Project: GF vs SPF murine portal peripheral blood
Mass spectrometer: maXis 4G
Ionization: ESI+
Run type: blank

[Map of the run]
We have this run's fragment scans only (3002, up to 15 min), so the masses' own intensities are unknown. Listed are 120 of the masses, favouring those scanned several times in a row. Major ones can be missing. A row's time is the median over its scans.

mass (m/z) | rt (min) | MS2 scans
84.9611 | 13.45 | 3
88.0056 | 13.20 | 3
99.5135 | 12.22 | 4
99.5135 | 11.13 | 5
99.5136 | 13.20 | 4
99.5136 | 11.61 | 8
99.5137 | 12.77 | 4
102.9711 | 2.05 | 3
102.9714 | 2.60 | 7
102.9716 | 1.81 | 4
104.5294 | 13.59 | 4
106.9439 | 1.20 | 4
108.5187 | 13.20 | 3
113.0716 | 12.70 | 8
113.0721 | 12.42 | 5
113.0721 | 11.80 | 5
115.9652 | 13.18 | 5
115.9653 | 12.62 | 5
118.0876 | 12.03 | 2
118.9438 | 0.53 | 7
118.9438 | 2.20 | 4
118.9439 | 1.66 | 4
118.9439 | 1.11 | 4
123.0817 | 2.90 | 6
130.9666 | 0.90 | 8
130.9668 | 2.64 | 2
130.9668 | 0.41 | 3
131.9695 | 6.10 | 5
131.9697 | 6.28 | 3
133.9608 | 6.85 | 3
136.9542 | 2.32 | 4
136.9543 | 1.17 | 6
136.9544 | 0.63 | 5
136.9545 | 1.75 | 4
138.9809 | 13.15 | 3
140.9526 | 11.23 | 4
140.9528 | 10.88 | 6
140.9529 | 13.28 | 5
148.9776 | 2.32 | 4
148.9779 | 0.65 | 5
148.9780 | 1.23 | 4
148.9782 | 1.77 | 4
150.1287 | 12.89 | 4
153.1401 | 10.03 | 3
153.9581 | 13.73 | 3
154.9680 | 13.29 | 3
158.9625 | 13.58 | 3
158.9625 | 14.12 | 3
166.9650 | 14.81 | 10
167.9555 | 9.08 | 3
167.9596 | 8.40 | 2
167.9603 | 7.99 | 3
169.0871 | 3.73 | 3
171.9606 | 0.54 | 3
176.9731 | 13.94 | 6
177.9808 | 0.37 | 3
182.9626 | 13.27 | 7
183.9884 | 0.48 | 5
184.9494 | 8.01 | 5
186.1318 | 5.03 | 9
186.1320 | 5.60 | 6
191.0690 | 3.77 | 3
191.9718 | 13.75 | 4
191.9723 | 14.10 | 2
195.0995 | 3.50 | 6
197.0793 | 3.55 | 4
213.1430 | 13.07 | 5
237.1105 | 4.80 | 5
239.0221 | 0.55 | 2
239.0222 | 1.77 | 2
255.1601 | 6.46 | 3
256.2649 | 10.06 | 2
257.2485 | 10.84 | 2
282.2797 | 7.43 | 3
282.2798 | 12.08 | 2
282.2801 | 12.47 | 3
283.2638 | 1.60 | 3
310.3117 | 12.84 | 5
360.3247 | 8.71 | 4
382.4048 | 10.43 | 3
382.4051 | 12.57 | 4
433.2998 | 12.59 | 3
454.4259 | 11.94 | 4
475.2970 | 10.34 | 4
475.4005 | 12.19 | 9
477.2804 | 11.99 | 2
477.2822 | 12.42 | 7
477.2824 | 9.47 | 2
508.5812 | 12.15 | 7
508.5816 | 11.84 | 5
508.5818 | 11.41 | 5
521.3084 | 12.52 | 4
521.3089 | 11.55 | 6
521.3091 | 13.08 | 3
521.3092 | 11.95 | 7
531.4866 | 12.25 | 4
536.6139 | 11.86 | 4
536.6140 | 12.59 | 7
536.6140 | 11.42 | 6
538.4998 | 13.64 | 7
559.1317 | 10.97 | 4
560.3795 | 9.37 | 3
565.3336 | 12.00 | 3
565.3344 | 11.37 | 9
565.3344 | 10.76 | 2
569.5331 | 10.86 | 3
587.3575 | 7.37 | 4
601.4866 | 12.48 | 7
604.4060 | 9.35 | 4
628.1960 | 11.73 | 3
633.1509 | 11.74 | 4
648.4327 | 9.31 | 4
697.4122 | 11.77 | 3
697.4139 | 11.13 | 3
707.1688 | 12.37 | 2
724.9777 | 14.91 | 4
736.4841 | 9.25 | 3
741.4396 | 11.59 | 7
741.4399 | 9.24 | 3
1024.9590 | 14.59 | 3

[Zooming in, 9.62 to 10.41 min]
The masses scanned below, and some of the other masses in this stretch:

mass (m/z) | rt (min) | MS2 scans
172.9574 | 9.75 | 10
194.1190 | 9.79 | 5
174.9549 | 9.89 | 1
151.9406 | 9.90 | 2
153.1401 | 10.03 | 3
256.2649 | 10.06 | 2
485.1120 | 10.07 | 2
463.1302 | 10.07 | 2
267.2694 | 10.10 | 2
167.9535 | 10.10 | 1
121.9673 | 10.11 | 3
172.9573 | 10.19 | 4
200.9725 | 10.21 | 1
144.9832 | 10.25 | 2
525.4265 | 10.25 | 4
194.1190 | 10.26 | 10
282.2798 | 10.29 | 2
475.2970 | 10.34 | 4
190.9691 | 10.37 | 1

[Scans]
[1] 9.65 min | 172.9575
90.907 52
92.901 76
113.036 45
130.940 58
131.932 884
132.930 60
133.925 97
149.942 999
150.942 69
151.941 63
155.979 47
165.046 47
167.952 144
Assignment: Reads as inorganic or metal-containing ion.

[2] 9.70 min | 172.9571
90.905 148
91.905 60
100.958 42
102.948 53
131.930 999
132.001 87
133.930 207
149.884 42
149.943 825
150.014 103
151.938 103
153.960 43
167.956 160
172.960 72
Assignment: Reads as inorganic or metal-containing ion.

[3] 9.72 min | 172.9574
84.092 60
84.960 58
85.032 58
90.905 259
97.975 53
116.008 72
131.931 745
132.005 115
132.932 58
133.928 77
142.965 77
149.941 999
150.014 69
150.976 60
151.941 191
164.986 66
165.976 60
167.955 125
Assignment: Reads as inorganic or metal-containing ion.

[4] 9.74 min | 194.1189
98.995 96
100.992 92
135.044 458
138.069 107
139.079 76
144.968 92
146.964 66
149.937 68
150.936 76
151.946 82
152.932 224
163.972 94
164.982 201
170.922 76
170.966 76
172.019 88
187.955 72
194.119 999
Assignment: Tentative composition C11H16NO2+. This spectrum alone may not be enough to confirm it.

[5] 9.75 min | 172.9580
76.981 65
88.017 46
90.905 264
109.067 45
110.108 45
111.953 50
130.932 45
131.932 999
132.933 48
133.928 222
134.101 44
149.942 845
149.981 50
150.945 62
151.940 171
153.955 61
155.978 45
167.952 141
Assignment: Reads as inorganic or metal-containing ion.

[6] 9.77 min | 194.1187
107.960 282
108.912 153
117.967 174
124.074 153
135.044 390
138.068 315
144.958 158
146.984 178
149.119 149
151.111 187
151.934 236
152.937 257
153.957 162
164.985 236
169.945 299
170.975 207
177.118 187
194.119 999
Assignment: Tentative composition C11H16NO2+. A better scan would help confirm this. Much of the strong signal is not assigned to this ion.

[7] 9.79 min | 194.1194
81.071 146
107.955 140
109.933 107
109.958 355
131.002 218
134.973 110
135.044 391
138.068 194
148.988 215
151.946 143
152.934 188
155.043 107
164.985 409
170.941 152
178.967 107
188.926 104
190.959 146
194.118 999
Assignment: Formula: undetermined. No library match.

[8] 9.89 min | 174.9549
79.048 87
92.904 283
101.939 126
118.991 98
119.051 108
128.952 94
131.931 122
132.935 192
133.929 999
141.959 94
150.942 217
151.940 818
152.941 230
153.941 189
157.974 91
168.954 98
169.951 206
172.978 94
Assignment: Reads as inorganic or metal-containing ion.

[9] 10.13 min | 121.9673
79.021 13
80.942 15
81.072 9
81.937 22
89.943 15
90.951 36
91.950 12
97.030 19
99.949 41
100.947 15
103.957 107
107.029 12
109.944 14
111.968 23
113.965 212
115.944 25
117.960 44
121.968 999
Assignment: Reads as inorganic or metal-containing ion.

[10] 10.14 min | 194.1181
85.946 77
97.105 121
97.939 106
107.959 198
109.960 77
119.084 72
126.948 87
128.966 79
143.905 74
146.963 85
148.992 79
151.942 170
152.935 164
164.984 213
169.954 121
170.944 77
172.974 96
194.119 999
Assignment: Tentative composition C11H16NO2+.

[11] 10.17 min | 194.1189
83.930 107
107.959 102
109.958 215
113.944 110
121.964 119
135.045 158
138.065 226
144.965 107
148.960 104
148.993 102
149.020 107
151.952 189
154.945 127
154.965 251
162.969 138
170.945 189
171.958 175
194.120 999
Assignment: Losses from the precursor: C3H9N to 135.045. Formula: undetermined. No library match.

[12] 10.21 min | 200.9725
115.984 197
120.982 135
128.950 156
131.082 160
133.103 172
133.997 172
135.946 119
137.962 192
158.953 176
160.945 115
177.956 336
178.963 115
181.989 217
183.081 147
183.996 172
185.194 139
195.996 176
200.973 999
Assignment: Reads as inorganic or metal-containing ion.

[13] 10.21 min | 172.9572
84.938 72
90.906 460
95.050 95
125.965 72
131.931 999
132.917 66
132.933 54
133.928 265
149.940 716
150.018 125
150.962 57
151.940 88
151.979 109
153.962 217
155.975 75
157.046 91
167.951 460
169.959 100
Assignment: Reads as inorganic or metal-containing ion.

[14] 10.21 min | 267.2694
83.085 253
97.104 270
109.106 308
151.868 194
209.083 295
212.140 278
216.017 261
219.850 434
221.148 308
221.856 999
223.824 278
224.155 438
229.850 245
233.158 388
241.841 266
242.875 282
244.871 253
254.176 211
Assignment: Ion formula C18H35O+; adduct and structure open. A better scan would help confirm this. Much of the strong signal is not assigned to this ion.

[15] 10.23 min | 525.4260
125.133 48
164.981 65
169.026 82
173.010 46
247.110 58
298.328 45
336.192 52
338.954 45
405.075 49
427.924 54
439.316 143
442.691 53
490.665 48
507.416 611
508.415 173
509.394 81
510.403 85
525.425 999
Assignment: Formula: undetermined. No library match.

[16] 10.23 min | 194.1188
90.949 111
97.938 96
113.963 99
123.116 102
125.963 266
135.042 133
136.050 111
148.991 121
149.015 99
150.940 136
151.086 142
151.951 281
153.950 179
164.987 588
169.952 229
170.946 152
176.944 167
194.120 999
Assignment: Tentative composition C11H16NO2+. A better scan would help confirm this. Much of the strong signal is not assigned to this ion.

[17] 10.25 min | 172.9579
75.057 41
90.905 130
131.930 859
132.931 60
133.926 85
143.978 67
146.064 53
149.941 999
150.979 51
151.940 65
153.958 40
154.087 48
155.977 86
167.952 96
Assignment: Reads as inorganic or metal-containing ion.

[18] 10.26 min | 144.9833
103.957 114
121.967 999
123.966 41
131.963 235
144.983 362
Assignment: Tentative composition C5H2N2NaS+. This spectrum alone may not be enough to confirm it. Much of the strong signal is not assigned to this ion.

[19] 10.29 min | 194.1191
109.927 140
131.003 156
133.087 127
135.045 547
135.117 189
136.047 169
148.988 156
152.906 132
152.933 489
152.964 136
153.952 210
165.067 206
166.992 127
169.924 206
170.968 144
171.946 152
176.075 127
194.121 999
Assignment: Formula: undetermined. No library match.

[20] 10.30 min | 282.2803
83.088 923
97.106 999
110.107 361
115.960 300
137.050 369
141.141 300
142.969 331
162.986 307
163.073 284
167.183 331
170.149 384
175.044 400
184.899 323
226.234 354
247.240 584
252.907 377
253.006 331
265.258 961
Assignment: Formula: undetermined. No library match.

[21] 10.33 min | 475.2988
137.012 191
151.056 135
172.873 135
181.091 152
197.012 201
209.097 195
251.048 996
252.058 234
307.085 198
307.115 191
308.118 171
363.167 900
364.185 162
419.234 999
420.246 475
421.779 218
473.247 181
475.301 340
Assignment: Tentative composition C28H44O4P+. Much of the strong signal is not assigned to this ion.

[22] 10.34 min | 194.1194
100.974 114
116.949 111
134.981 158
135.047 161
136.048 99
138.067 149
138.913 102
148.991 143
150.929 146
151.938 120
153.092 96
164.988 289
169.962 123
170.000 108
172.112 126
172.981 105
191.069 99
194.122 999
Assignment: Losses from the precursor: C3H9N to 135.047. Formula: undetermined. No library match.

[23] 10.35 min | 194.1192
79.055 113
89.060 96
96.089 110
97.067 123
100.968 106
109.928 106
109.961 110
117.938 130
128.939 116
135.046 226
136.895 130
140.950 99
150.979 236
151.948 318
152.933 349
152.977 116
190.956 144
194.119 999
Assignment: Losses from the precursor: C3H9N to 135.046. Formula: undetermined. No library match.

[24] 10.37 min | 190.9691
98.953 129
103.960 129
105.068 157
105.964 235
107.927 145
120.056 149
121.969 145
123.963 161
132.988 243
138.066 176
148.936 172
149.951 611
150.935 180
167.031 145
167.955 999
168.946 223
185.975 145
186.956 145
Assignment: Reads as inorganic or metal-containing ion.

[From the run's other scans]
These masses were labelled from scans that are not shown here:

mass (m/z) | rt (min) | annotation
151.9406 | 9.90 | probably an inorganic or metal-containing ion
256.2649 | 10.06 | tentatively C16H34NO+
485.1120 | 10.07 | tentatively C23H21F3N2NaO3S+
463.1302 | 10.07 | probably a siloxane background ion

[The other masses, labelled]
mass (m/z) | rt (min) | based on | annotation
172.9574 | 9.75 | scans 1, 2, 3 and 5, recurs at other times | probably an inorganic or metal-containing ion (perhaps background, or a peak's tail)
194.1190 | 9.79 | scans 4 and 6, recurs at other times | tentatively C11H16NO2+ (perhaps background, or a peak's tail)
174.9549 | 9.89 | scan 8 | probably an inorganic or metal-containing ion
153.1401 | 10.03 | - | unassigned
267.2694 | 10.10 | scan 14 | probably C18H35O+ (the spectrum may be mixed)
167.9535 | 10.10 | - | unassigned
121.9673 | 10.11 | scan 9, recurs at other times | probably an inorganic or metal-containing ion (perhaps background, or a peak's tail)
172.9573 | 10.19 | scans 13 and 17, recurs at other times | probably an inorganic or metal-containing ion (perhaps background, or a peak's tail)
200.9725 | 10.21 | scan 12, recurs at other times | probably an inorganic or metal-containing ion (perhaps background, or a peak's tail)
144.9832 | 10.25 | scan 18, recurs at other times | tentatively C5H2N2NaS+ (the spectrum may be mixed) (perhaps background, or a peak's tail)
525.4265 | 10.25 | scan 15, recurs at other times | unassigned (perhaps background, or a peak's tail)
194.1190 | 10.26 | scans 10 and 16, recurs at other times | tentatively C11H16NO2+ (perhaps background, or a peak's tail)
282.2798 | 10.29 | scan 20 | unassigned
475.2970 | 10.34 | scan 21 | tentatively C28H44O4P+ (the spectrum may be mixed)
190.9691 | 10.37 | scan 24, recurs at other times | probably an inorganic or metal-containing ion (perhaps background, or a peak's tail)